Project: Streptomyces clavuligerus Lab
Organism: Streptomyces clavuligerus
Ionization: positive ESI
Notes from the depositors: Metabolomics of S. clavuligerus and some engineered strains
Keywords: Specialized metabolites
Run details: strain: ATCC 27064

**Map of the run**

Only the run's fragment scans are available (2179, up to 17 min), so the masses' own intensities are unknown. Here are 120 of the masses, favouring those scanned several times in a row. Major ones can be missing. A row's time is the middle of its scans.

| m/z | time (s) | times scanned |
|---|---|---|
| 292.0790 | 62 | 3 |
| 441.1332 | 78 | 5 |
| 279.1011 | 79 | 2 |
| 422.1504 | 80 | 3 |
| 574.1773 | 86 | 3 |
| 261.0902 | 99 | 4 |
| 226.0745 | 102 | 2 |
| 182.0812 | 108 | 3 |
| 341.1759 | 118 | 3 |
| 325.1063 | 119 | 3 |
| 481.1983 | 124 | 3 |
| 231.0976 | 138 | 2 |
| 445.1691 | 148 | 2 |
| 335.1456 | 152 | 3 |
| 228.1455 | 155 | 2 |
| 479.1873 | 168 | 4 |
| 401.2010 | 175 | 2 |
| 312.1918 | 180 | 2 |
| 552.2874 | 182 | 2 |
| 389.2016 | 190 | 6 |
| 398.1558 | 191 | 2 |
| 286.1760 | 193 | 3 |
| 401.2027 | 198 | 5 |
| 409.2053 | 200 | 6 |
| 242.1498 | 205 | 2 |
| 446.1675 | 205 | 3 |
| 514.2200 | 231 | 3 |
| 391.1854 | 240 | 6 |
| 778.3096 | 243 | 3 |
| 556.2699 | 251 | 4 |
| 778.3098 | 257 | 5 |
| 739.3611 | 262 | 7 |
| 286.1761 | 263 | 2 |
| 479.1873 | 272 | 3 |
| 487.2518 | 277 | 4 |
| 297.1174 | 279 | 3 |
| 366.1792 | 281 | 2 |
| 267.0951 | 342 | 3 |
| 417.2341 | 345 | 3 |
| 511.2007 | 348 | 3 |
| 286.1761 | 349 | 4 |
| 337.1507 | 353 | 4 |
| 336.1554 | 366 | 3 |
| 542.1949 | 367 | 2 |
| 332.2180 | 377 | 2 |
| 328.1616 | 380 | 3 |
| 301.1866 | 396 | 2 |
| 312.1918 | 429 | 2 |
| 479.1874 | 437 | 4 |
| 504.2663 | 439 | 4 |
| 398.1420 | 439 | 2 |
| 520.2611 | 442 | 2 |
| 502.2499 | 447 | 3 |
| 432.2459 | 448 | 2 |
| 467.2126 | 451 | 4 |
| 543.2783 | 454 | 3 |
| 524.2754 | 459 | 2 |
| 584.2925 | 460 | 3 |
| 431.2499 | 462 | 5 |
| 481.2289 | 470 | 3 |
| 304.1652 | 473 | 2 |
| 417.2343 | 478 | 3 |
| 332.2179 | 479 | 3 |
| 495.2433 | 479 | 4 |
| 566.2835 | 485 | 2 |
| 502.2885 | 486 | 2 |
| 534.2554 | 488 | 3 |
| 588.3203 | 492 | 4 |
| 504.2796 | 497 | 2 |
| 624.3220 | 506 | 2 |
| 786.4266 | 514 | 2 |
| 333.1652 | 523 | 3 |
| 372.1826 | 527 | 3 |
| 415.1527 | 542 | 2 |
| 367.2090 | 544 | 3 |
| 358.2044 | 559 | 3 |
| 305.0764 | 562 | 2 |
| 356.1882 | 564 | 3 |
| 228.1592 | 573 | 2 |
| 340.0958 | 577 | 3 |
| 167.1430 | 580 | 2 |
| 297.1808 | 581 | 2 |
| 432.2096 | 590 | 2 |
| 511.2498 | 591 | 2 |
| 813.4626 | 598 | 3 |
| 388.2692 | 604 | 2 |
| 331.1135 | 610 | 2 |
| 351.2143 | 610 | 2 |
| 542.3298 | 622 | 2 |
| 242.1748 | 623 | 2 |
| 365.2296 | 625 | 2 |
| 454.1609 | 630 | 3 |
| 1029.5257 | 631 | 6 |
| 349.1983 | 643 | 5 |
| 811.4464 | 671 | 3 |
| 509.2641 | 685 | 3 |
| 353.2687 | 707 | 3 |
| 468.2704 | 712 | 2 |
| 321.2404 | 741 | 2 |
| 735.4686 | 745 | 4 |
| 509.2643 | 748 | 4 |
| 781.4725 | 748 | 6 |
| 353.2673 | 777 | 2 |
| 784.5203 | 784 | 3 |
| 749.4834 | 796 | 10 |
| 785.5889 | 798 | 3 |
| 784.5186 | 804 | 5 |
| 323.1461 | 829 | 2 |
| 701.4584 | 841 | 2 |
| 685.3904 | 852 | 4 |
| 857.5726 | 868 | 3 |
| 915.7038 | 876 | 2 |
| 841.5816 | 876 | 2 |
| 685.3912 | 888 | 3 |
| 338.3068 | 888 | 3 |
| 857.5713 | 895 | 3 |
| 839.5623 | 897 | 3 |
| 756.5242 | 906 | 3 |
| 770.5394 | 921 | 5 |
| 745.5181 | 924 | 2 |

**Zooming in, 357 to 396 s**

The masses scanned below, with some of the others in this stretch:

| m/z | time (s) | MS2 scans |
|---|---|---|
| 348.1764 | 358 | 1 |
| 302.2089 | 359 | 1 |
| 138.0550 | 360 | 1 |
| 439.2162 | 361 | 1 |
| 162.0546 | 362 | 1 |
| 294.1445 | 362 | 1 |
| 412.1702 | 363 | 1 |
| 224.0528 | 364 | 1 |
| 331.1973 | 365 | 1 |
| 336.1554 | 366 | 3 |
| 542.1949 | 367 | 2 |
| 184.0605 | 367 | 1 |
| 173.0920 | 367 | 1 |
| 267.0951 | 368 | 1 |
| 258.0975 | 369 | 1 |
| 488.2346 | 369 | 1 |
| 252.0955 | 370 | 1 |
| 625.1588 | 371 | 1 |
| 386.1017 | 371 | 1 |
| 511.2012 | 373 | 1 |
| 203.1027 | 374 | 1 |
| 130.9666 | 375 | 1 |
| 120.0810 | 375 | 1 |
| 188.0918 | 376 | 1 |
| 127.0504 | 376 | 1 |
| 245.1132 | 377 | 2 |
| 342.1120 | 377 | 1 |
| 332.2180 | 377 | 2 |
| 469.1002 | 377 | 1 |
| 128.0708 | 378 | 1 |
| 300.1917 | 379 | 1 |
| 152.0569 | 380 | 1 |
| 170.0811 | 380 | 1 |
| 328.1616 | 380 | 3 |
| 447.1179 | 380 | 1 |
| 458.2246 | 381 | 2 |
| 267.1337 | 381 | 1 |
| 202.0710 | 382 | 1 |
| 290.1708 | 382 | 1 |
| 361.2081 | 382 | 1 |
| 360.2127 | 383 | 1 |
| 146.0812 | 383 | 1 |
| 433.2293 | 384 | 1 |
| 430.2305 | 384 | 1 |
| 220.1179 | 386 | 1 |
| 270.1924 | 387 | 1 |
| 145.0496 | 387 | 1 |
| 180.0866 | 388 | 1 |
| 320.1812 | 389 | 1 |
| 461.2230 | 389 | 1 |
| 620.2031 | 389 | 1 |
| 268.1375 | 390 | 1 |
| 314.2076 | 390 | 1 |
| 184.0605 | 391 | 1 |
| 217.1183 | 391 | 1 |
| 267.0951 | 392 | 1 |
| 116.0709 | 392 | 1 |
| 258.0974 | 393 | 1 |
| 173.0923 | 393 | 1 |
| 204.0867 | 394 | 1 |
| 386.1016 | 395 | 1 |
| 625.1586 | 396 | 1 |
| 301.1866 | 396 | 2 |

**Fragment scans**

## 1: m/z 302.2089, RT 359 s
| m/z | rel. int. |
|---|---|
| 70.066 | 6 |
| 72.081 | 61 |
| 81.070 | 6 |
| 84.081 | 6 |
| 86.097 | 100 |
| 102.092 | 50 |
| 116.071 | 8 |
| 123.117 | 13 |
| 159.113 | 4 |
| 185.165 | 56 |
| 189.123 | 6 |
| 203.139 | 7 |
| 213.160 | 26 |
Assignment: Best ion formula, uncertain: C14H28N3O4+.
Candidates for C14H27N3O4 [M+H]+, with the chance of each: Leu-Val-Ala, CC(C)CC(N)C(=O)NC(C(=O)NC(C)C(=O)O)C(C)C: 0.09; Leu-Ala-Val, CC(C)CC(N)C(=O)NC(C)C(=O)NC(C(=O)O)C(C)C: 0.08; Ile-Val-Ala, CCC(C)C(N)C(=O)NC(C(=O)NC(C)C(=O)O)C(C)C: 0.06; Val-Leu-Ala, CC(C)CC(NC(=O)C(N)C(C)C)C(=O)NC(C)C(=O)O: 0.06; Val-Ile-Ala, CCC(C)C(NC(=O)C(N)C(C)C)C(=O)NC(C)C(=O)O: 0.06; none of these: 0.65
Peak formulas, by exact mass: m/z 70.066 C4H8N+; m/z 72.081 C4H10N+; m/z 81.070 C6H9+; m/z 84.081 C5H10N+; m/z 86.097 C5H12N+; m/z 102.092 C5H12NO+; m/z 116.071 C5H10NO2+; m/z 123.117 C9H15+; m/z 159.113 C7H15N2O2+; m/z 185.165 C10H21N2O+; m/z 189.123 C8H17N2O3+; m/z 203.139 C9H19N2O3+ loss of C5H9NO; m/z 213.160 C11H21N2O2+ loss of C3H7NO2

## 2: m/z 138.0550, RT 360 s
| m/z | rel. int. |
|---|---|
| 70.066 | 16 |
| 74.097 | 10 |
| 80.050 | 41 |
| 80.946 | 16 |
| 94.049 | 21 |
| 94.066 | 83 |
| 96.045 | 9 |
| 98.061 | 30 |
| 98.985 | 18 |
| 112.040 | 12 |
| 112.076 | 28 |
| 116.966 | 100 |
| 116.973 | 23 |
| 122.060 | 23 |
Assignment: Ion formula C7H8NO2+; adduct and structure open. Some main peaks are unassigned, so the spectrum may be mixed.

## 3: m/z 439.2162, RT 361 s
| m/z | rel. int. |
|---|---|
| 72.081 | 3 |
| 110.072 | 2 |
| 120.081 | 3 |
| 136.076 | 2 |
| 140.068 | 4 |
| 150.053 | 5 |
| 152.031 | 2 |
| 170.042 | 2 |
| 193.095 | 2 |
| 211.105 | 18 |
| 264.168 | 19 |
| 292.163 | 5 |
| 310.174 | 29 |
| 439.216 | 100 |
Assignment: Likely formula C18H32N4O7 ([M+Na]+, ion C18H32N4NaO7+).
Peak formulas, by exact mass: m/z 72.081 C4H10N+; m/z 110.072 C5H8N3+; m/z 120.081 C8H10N+; m/z 136.076 C8H10NO+; m/z 140.068 C5H11NNaO2+; m/z 150.053 C6H9NNaO2+; m/z 193.095 C8H14N2NaO2+; m/z 211.105 C8H16N2NaO3+; m/z 264.168 C12H23N3NaO2+; m/z 310.174 C13H25N3NaO4+; m/z 439.216 C18H32N4NaO7+ (precursor)

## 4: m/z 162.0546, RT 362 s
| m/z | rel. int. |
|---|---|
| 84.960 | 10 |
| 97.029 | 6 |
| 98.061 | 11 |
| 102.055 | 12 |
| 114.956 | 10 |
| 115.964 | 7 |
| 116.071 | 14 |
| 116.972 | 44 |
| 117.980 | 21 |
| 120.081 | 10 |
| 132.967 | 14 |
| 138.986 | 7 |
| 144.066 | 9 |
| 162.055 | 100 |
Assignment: Best ion formula, uncertain: C9H8NO2+. This spectrum alone may not be enough to confirm it.

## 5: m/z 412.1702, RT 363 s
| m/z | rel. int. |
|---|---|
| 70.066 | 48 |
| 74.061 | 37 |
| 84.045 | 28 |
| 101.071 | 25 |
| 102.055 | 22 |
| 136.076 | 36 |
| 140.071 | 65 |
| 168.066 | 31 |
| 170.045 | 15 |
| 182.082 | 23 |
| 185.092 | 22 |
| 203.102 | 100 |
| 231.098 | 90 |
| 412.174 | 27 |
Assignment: Tentatively Thr-Glu-Tyr, CC(O)C(N)C(=O)NC(CCC(=O)O)C(=O)NC(Cc1ccc(O)cc1)C(=O)O or a related isomer (C18H25N3O8, [M+H]+).
Candidates for C18H25N3O8 [M+H]+, with the chance of each: Thr-Glu-Tyr, CC(O)C(N)C(=O)NC(CCC(=O)O)C(=O)NC(Cc1ccc(O)cc1)C(=O)O: 0.40; Glu-Thr-Tyr, CC(O)C(NC(=O)C(N)CCC(=O)O)C(=O)NC(Cc1ccc(O)cc1)C(=O)O: 0.04; none of these: 0.56
Peak formulas, by exact mass: m/z 70.066 C4H8N+; m/z 74.061 C3H8NO+; m/z 84.045 C4H6NO+; m/z 101.071 C4H9N2O+; m/z 102.055 C4H8NO2+; m/z 136.076 C8H10NO+; m/z 140.071 C7H10NO2+; m/z 168.066 C8H10NO3+; m/z 170.045 C7H8NO4+; m/z 182.082 C9H12NO3+; m/z 185.092 C8H13N2O3+; m/z 203.102 C8H15N2O4+; m/z 231.098 C9H15N2O5+; m/z 412.174 C18H26N3O8+ (precursor)

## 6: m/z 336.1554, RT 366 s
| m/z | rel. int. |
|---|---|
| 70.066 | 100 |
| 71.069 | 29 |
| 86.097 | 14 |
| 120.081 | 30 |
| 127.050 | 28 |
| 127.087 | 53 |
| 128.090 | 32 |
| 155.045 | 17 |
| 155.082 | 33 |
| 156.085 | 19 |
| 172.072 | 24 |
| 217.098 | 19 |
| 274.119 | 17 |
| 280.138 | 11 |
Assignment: Likely formula C16H21N3O5 ([M+H]+, ion C16H22N3O5+).
Peak formulas, by exact mass: m/z 70.066 C4H8N+; m/z 86.097 C5H12N+; m/z 120.081 C8H10N+; m/z 127.050 C5H7N2O2+; m/z 127.087 C6H11N2O+; m/z 155.045 C6H7N2O3+; m/z 155.082 C7H11N2O2+; m/z 172.072 C6H10N3O3+; m/z 217.098 C12H13N2O2+; m/z 274.119 C14H16N3O3+ loss of C2H6O2

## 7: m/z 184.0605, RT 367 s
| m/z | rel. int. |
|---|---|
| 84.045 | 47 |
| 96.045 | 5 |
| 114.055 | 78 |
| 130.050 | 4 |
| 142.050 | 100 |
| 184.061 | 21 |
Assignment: Ion formula C8H10NO4+; adduct and structure open. Likely class: Carboxylic acids and derivatives.
Candidates, with the chance of each: 1-(2-carboxyethyl)-5-oxopyrrolidine-2-carboxylic acid, O=C(O)CCN1C(=O)CCC1C(=O)O as [M+H-H2O]+: 0.51; 2-(1-carboxyethylamino)pentanedioic acid, CC(NC(CCC(=O)O)C(=O)O)C(=O)O as [M+H-2H2O]+: 0.04; none of these: 0.45
Peak formulas, by exact mass: m/z 84.045 C4H6NO+; m/z 96.045 C5H6NO+ loss of C3H4O3; m/z 114.055 C5H8NO2+ loss of C3H2O2; m/z 130.050 C5H8NO3+ loss of C3H2O; m/z 142.050 C6H8NO3+ loss of C2H2O; m/z 184.061 C8H10NO4+ (precursor)

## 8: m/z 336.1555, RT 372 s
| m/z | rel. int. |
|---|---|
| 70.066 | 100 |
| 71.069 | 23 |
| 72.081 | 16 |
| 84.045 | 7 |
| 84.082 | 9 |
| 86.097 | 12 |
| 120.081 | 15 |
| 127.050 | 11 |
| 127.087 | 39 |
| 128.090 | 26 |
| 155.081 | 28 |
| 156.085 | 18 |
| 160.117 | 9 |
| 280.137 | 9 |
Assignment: Likely formula C16H21N3O5 ([M+H]+, ion C16H22N3O5+).
Peak formulas, by exact mass: m/z 70.066 C4H8N+; m/z 72.081 C4H10N+; m/z 84.045 C4H6NO+; m/z 84.082 C5H10N+; m/z 86.097 C5H12N+; m/z 120.081 C8H10N+; m/z 127.050 C5H7N2O2+; m/z 127.087 C6H11N2O+; m/z 155.081 C7H11N2O2+

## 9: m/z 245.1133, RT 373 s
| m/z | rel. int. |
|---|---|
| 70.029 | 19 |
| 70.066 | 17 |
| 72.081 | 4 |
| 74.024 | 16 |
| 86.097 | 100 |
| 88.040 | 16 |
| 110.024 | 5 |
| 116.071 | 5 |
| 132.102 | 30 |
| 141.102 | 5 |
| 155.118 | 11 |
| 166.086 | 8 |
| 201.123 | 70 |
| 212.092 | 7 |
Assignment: Ion formula C10H17N2O5+; adduct and structure open. Likely class: Carboxylic acids and derivatives.
Peak formulas, by exact mass: m/z 70.029 C3H4NO+; m/z 70.066 C4H8N+; m/z 72.081 C4H10N+; m/z 74.024 C2H4NO2+; m/z 86.097 C5H12N+; m/z 88.040 C3H6NO2+; m/z 110.024 C5H4NO2+; m/z 116.071 C5H10NO2+; m/z 132.102 C6H14NO2+; m/z 141.102 C7H13N2O+; m/z 155.118 C8H15N2O+ loss of C2H2O4; m/z 166.086 C9H12NO2+ loss of CH5NO3; m/z 201.123 C9H17N2O3+ loss of CO2

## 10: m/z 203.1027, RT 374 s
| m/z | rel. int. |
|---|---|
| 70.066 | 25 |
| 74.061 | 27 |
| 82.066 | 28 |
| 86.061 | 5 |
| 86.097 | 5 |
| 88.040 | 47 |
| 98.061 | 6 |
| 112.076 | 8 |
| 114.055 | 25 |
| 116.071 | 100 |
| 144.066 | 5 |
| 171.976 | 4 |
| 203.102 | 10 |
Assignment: Ion formula C8H15N2O4+; adduct and structure open.
Candidates for C8H14N2O4 [M+H]+, with the chance of each: Ser-Pro, NC(CO)C(=O)N1CCCC1C(=O)O: 0.20; none of these: 0.80
Peak formulas, by exact mass: m/z 70.066 C4H8N+; m/z 74.061 C3H8NO+; m/z 82.066 C5H8N+; m/z 86.061 C4H8NO+; m/z 86.097 C5H12N+; m/z 88.040 C3H6NO2+; m/z 98.061 C5H8NO+; m/z 112.076 C6H10NO+ loss of C2H5NO3; m/z 114.055 C5H8NO2+ loss of C3H7NO2; m/z 116.071 C5H10NO2+ loss of C3H5NO2; m/z 144.066 C6H10NO3+ loss of C2H5NO; m/z 203.102 C8H15N2O4+ (precursor)

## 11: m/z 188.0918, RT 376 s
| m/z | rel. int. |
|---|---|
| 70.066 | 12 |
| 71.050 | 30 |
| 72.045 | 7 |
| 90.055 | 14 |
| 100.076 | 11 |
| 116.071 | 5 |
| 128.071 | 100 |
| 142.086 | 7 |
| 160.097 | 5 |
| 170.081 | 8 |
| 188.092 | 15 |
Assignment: Likely formula C8H13NO4 ([M+H]+, ion C8H14NO4+).
Peak formulas, by exact mass: m/z 70.066 C4H8N+; m/z 71.050 C4H7O+; m/z 72.045 C3H6NO+; m/z 90.055 C3H8NO2+ loss of C5H6O2; m/z 100.076 C5H10NO+ loss of C3H4O3; m/z 116.071 C5H10NO2+ loss of C3H4O2; m/z 128.071 C6H10NO2+ loss of C2H4O2; m/z 142.086 C7H12NO2+ loss of CH2O2; m/z 160.097 C7H14NO3+ loss of CO; m/z 170.081 C8H12NO3+ loss of H2O; m/z 188.092 C8H14NO4+ (precursor)

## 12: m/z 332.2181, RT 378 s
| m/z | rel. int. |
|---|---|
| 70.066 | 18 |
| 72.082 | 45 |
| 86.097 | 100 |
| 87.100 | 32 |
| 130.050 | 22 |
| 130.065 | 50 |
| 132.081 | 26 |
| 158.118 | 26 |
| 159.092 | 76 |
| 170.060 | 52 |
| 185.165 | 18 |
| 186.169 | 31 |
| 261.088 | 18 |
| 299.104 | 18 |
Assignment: Likely formula C15H29N3O5 ([M+H]+, ion C15H30N3O5+).
Peak formulas, by exact mass: m/z 70.066 C4H8N+; m/z 72.082 C4H10N+; m/z 86.097 C5H12N+; m/z 130.050 C5H8NO3+; m/z 130.065 C9H8N+; m/z 132.081 C9H10N+; m/z 158.118 C8H16NO2+; m/z 159.092 C10H11N2+; m/z 170.060 C11H8NO+; m/z 185.165 C10H21N2O+

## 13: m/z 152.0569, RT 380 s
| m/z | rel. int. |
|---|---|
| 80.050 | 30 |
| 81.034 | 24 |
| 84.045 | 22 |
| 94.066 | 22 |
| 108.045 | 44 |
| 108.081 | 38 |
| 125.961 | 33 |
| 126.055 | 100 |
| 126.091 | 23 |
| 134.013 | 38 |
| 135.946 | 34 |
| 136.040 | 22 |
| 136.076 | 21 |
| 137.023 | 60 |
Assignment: Small ions: 108.045 C6H6NO+, 94.066 C6H8N+, 84.045 C4H6NO+, 81.034 C5H5O+, 80.050 C5H6N+. Commonly read as 84.045 (glutamate or glutamine fragment), though other structures fit. No formula scored well. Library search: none.

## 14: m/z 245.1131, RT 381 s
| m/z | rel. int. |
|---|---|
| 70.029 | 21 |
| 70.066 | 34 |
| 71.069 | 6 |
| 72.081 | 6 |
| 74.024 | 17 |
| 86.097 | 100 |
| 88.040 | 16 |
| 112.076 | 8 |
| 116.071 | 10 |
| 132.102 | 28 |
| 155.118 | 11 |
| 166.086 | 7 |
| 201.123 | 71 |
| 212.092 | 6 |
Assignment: Ion formula C10H17N2O5+; adduct and structure open. Likely class: Carboxylic acids and derivatives.
Peak formulas, by exact mass: m/z 70.029 C3H4NO+; m/z 70.066 C4H8N+; m/z 72.081 C4H10N+; m/z 74.024 C2H4NO2+; m/z 86.097 C5H12N+; m/z 88.040 C3H6NO2+; m/z 112.076 C6H10NO+; m/z 116.071 C5H10NO2+; m/z 132.102 C6H14NO2+; m/z 155.118 C8H15N2O+ loss of C2H2O4; m/z 166.086 C9H12NO2+ loss of CH5NO3; m/z 201.123 C9H17N2O3+ loss of CO2

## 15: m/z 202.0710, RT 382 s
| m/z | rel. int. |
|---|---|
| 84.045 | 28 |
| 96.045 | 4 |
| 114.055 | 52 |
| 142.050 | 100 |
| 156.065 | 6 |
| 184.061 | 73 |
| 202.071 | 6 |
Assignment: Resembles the [M+H]+ spectrum of N-acetyl-dl-glutamic acid (CC(=O)NC(CCC(=O)O)C(=O)O, m/z 190.0710); the precursor differs by +C. That gives C8H11NO5 ([M+H]+). The link is tentative.
Peak formulas, by exact mass: m/z 84.045 C4H6NO+; m/z 96.045 C5H6NO+; m/z 114.055 C5H8NO2+ loss of C3H4O3; m/z 142.050 C6H8NO3+ loss of C2H4O2; m/z 156.065 C7H10NO3+ loss of CH2O2; m/z 184.061 C8H10NO4+ loss of H2O; m/z 202.071 C8H12NO5+ (precursor)

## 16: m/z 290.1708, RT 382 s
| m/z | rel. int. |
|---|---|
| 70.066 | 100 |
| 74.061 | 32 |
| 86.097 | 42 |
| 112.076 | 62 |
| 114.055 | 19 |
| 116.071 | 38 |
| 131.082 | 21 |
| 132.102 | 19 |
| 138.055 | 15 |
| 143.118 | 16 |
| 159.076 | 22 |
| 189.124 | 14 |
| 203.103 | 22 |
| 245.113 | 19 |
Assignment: Best ion formula, uncertain: C12H24N3O5+.
Peak formulas, by exact mass: m/z 70.066 C4H8N+; m/z 74.061 C3H8NO+; m/z 86.097 C5H12N+; m/z 112.076 C6H10NO+; m/z 114.055 C5H8NO2+; m/z 116.071 C5H10NO2+; m/z 131.082 C5H11N2O2+; m/z 132.102 C6H14NO2+; m/z 138.055 C7H8NO2+; m/z 143.118 C7H15N2O+; m/z 159.076 C6H11N2O3+; m/z 189.124 C8H17N2O3+; m/z 203.103 C8H15N2O4+ loss of C4H9NO; m/z 245.113 C10H17N2O5+ loss of C2H7N

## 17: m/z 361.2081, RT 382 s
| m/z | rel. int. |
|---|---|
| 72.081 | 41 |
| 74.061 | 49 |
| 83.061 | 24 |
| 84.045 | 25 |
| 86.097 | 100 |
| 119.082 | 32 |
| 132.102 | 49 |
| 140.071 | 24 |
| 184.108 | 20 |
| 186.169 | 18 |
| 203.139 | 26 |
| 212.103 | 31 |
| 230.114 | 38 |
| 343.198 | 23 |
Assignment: Tentatively Gln-Thr-Leu, CC(C)CC(NC(=O)C(NC(=O)C(N)CCC(N)=O)C(C)O)C(=O)O or a related isomer (C15H28N4O6, [M+H]+).
Candidates for C15H28N4O6 [M+H]+, with the chance of each: Gln-Thr-Leu, CC(C)CC(NC(=O)C(NC(=O)C(N)CCC(N)=O)C(C)O)C(=O)O: 0.30; Gln-Thr-Ile, CCC(C)C(NC(=O)C(NC(=O)C(N)CCC(N)=O)C(C)O)C(=O)O: 0.11; none of these: 0.59
Peak formulas, by exact mass: m/z 72.081 C4H10N+; m/z 74.061 C3H8NO+; m/z 83.061 C4H7N2+; m/z 84.045 C4H6NO+; m/z 86.097 C5H12N+; m/z 119.082 C4H11N2O2+; m/z 132.102 C6H14NO2+; m/z 140.071 C7H10NO2+; m/z 184.108 C8H14N3O2+; m/z 203.139 C9H19N2O3+; m/z 212.103 C9H14N3O3+; m/z 230.114 C9H16N3O4+; m/z 343.198 C15H27N4O5+ loss of H2O

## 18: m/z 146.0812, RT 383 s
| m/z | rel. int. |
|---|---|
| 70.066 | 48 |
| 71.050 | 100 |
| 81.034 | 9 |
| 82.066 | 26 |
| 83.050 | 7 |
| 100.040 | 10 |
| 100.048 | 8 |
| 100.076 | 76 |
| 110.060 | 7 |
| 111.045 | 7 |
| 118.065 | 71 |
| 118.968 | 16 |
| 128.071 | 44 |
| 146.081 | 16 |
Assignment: Likely formula C6H11NO3 ([M+H]+, ion C6H12NO3+).
Peak formulas, by exact mass: m/z 70.066 C4H8N+ loss of C2H4O3; m/z 71.050 C4H7O+ loss of C2H5NO2; m/z 81.034 C5H5O+; m/z 82.066 C5H8N+ loss of CH2O2 + H2O; m/z 83.050 C5H7O+ loss of CH5NO2; m/z 100.040 C4H6NO2+ loss of C2H6O; m/z 100.076 C5H10NO+ loss of CH2O2; m/z 110.060 C6H8NO+ loss of 2 H2O; m/z 111.045 C6H7O2+ loss of H2O + NH3; m/z 128.071 C6H10NO2+ loss of H2O; m/z 146.081 C6H12NO3+ (precursor)

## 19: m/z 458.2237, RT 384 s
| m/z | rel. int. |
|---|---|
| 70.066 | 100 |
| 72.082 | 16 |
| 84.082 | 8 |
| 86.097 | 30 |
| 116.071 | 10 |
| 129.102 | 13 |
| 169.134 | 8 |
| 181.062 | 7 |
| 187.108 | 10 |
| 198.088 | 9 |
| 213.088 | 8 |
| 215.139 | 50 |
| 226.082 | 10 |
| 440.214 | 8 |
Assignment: Likely formula C19H31N5O8 ([M+H]+, ion C19H32N5O8+).
Candidates for C19H31N5O8 [M+H]+, with the chance of each: CC(C)C(NC(=O)C1CCCN1C(=O)C(CC(=O)O)NC(=O)C(N)CCC(N)=O)C(=O)O (in silico): 0.11; none of these: 0.89
Peak formulas, by exact mass: m/z 70.066 C4H8N+; m/z 72.082 C4H10N+; m/z 84.082 C5H10N+; m/z 86.097 C5H12N+; m/z 116.071 C5H10NO2+; m/z 129.102 C6H13N2O+; m/z 169.134 C9H17N2O+; m/z 181.062 C8H9N2O3+; m/z 187.108 C8H15N2O3+; m/z 198.088 C8H12N3O3+; m/z 213.088 C9H13N2O4+; m/z 215.139 C10H19N2O3+; m/z 226.082 C9H12N3O4+; m/z 440.214 C19H30N5O7+ loss of H2O

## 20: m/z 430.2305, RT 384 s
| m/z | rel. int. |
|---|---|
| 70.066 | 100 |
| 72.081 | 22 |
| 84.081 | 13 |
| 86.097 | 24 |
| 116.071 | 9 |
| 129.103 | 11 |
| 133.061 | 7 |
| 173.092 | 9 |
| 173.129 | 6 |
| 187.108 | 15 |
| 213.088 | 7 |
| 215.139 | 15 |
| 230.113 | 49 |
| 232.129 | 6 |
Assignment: Best ion formula, uncertain: C18H32N5O7+.
Peak formulas, by exact mass: m/z 70.066 C4H8N+; m/z 72.081 C4H10N+; m/z 84.081 C5H10N+; m/z 86.097 C5H12N+; m/z 116.071 C5H10NO2+; m/z 129.103 C6H13N2O+; m/z 133.061 C4H9N2O3+; m/z 173.092 C7H13N2O3+; m/z 173.129 C8H17N2O2+; m/z 187.108 C8H15N2O3+; m/z 213.088 C9H13N2O4+; m/z 215.139 C10H19N2O3+; m/z 230.113 C9H16N3O4+; m/z 232.129 C9H18N3O4+

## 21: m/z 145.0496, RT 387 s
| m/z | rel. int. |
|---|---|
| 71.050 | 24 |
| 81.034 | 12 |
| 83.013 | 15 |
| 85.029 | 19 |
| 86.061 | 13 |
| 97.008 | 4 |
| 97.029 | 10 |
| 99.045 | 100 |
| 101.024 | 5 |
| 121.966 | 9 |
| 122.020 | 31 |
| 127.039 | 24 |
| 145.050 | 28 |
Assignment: Ion formula C6H9O4+; adduct and structure open.
Peak formulas, by exact mass: m/z 71.050 C4H7O+ loss of C2H2O3; m/z 81.034 C5H5O+ loss of CH2O2 + H2O; m/z 83.013 C4H3O2+ loss of C2H6O2; m/z 85.029 C4H5O2+ loss of C2H4O2; m/z 97.029 C5H5O2+ loss of CH4O2; m/z 99.045 C5H7O2+ loss of CH2O2; m/z 101.024 C4H5O3+ loss of C2H4O; m/z 127.039 C6H7O3+ loss of H2O; m/z 145.050 C6H9O4+ (precursor)

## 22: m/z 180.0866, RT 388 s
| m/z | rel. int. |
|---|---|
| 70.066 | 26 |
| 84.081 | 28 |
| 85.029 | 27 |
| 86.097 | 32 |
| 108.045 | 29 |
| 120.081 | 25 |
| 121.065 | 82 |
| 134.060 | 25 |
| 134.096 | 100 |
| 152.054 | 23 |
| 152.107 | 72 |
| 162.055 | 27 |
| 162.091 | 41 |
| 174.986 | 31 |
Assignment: Best ion formula, uncertain: C6H14NO5+. This ion alone may not settle the call. Some main peaks are unassigned, so the spectrum may be mixed.

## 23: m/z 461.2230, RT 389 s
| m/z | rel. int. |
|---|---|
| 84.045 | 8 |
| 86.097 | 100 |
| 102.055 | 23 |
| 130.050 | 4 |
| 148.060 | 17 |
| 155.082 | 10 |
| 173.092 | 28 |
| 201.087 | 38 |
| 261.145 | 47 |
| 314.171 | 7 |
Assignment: Best ion formula, uncertain: C19H33N4O9+.
Candidates for C19H32N4O9 [M+H]+, with the chance of each: CC(C)CC(NC(=O)C(C)NC(=O)C(N)CCC(=O)O)C(=O)NC(CCC(=O)O)C(=O)O (in silico): 0.12; none of these: 0.88
Peak formulas, by exact mass: m/z 84.045 C4H6NO+; m/z 86.097 C5H12N+; m/z 102.055 C4H8NO2+; m/z 130.050 C5H8NO3+; m/z 148.060 C5H10NO4+; m/z 155.082 C7H11N2O2+; m/z 173.092 C7H13N2O3+; m/z 201.087 C8H13N2O4+; m/z 261.145 C11H21N2O5+

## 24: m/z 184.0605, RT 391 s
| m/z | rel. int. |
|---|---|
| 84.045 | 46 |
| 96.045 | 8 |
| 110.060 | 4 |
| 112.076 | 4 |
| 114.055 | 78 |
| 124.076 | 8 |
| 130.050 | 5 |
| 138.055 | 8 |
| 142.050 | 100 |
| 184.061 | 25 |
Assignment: Ion formula C8H10NO4+; adduct and structure open. Likely class: Carboxylic acids and derivatives.
Candidates, with the chance of each: 1-(2-carboxyethyl)-5-oxopyrrolidine-2-carboxylic acid, O=C(O)CCN1C(=O)CCC1C(=O)O as [M+H-H2O]+: 0.51; 2-(1-carboxyethylamino)pentanedioic acid, CC(NC(CCC(=O)O)C(=O)O)C(=O)O as [M+H-2H2O]+: 0.04; none of these: 0.45
Peak formulas, by exact mass: m/z 84.045 C4H6NO+; m/z 96.045 C5H6NO+ loss of C3H4O3; m/z 110.060 C6H8NO+ loss of C2H2O3; m/z 112.076 C6H10NO+ loss of C2O3; m/z 114.055 C5H8NO2+ loss of C3H2O2; m/z 130.050 C5H8NO3+ loss of C3H2O; m/z 138.055 C7H8NO2+ loss of CH2O2; m/z 142.050 C6H8NO3+ loss of C2H2O; m/z 184.061 C8H10NO4+ (precursor)

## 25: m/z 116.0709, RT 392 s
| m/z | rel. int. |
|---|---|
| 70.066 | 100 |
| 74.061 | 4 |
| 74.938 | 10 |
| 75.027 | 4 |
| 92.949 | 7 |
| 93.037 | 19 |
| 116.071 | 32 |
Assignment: Likely formula C5H9NO2 ([M+H]+, ion C5H10NO2+).
Candidates for C5H9NO2 [M+H]+, with the chance of each: Proline, O=C(O)C1CCCN1: 0.20; none of these: 0.80
Peak formulas, by exact mass: m/z 70.066 C4H8N+ loss of CH2O2; m/z 74.061 C3H8NO+ loss of C2H2O; m/z 116.071 C5H10NO2+ (precursor)

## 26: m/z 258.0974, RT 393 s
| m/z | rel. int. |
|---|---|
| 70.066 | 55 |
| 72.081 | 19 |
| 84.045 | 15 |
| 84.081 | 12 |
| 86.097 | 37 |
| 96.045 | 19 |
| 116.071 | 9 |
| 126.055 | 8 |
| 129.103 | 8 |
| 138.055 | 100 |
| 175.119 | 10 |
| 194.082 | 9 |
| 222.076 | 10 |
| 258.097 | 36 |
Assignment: Ion formula C11H16NO6+; adduct and structure open.
Peak formulas, by exact mass: m/z 70.066 C4H8N+; m/z 72.081 C4H10N+; m/z 84.045 C4H6NO+; m/z 84.081 C5H10N+; m/z 86.097 C5H12N+; m/z 96.045 C5H6NO+; m/z 116.071 C5H10NO2+; m/z 126.055 C6H8NO2+; m/z 138.055 C7H8NO2+; m/z 194.082 C10H12NO3+ loss of CH2O2 + H2O; m/z 222.076 C11H12NO4+ loss of 2 H2O; m/z 258.097 C11H16NO6+ (precursor)

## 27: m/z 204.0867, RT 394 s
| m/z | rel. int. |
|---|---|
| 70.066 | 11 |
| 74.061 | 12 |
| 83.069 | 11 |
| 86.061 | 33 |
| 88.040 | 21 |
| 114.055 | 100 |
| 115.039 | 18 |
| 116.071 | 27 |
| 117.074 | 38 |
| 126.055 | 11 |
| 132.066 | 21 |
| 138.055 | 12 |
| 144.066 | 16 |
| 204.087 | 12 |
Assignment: Likely formula C8H13NO5 ([M+H]+, ion C8H14NO5+).
Peak formulas, by exact mass: m/z 70.066 C4H8N+; m/z 74.061 C3H8NO+; m/z 86.061 C4H8NO+; m/z 88.040 C3H6NO2+; m/z 114.055 C5H8NO2+ loss of C3H6O3; m/z 115.039 C5H7O3+ loss of C3H7NO2; m/z 116.071 C5H10NO2+ loss of C3H4O3; m/z 126.055 C6H8NO2+ loss of C2H6O3; m/z 132.066 C5H10NO3+ loss of C3H4O2; m/z 138.055 C7H8NO2+; m/z 144.066 C6H10NO3+ loss of C2H4O2; m/z 204.087 C8H14NO5+ (precursor)

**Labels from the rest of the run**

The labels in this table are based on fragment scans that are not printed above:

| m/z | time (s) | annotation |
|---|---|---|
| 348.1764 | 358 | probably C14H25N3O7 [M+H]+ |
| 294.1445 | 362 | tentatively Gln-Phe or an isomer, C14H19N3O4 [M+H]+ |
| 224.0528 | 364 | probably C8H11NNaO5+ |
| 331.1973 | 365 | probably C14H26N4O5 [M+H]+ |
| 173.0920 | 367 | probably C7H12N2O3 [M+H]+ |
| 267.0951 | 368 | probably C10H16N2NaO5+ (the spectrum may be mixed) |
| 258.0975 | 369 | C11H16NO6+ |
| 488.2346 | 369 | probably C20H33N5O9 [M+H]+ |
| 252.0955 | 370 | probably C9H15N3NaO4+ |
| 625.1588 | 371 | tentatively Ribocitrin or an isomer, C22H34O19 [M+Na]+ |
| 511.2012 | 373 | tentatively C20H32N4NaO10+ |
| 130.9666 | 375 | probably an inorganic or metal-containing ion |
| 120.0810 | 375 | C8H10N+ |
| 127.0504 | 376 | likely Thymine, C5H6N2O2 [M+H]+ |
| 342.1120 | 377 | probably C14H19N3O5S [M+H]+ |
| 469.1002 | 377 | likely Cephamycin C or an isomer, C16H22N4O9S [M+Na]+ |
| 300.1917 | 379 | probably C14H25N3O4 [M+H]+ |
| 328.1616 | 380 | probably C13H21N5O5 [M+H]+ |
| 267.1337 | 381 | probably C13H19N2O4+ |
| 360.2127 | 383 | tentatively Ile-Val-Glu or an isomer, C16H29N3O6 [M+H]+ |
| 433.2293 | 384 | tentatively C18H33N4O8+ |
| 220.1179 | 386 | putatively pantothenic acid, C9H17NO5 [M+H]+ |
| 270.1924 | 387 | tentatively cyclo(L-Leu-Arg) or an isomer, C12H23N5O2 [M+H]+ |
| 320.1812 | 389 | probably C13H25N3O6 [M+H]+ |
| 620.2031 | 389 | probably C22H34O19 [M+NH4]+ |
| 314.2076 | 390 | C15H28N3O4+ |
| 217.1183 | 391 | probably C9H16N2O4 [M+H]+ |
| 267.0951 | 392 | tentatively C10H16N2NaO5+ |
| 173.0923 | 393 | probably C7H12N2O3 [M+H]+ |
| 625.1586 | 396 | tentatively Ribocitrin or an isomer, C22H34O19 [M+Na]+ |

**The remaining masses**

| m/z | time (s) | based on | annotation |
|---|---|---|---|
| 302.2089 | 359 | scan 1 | tentatively C14H28N3O4+ |
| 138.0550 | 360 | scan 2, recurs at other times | probably C7H8NO2+ (the spectrum may be mixed) (perhaps background, or a peak's tail) |
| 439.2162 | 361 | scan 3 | probably C18H32N4O7 [M+Na]+ |
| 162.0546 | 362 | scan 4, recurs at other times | tentatively C9H8NO2+ (perhaps background, or a peak's tail) |
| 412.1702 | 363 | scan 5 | tentatively Thr-Glu-Tyr or an isomer, C18H25N3O8 [M+H]+ |
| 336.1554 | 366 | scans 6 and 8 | probably C16H21N3O5 [M+H]+ |
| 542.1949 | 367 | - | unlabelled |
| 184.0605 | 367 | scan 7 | C8H10NO4+ |
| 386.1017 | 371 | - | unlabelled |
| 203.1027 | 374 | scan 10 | C8H15N2O4+ |
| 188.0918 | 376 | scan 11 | probably C8H13NO4 [M+H]+ |
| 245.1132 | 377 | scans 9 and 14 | C10H17N2O5+ |
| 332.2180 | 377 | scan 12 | probably C15H29N3O5 [M+H]+ |
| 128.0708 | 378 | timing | probably [M+H-H2O]+ of the molecule that gives 146.0812 (C6H11NO3) |
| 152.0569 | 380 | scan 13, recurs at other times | unlabelled (perhaps background, or a peak's tail) |
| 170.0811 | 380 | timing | probably [M+H-H2O]+ of the molecule that gives 188.0918 (C8H13NO4) |
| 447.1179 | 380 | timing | probably [M+H]+ of the molecule that gives 469.1002 (likely Cephamycin C or an isomer) |
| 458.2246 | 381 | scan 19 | probably C19H31N5O8 [M+H]+ |
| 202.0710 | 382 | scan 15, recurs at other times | probably C8H11NO5 [M+H]+ (perhaps background, or a peak's tail) |
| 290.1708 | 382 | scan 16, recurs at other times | tentatively C12H24N3O5+ (perhaps background, or a peak's tail) |
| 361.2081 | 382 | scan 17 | tentatively Gln-Thr-Leu or an isomer, C15H28N4O6 [M+H]+ |
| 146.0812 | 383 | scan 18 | probably C6H11NO3 [M+H]+ |
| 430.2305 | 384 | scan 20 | tentatively C18H32N5O7+ |
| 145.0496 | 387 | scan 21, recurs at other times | C6H9O4+ (perhaps background, or a peak's tail) |
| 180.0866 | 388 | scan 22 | tentatively C6H14NO5+ (the spectrum may be mixed) |
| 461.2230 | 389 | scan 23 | tentatively C19H33N4O9+ |
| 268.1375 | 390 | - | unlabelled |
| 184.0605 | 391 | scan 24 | C8H10NO4+ |
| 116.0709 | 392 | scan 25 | probably C5H9NO2 [M+H]+ |
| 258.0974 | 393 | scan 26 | C11H16NO6+ |
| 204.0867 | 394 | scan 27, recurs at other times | probably C8H13NO5 [M+H]+ (perhaps background, or a peak's tail) |
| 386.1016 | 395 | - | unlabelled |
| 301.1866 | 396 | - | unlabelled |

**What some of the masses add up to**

- At 376 s, 2 masses probably come from one molecule, C8H13NO4: 188.0918 [M+H]+ and 170.0811 [M+H-H2O]+.
- At 377 s, 2 masses probably come from one molecule, likely Cephamycin C or an isomer (C16H22N4O9S): 469.1002 [M+Na]+ and 447.1179 [M+H]+.
- At 383 s, 2 masses probably come from one molecule, C6H11NO3: 146.0812 [M+H]+ and 128.0708 [M+H-H2O]+.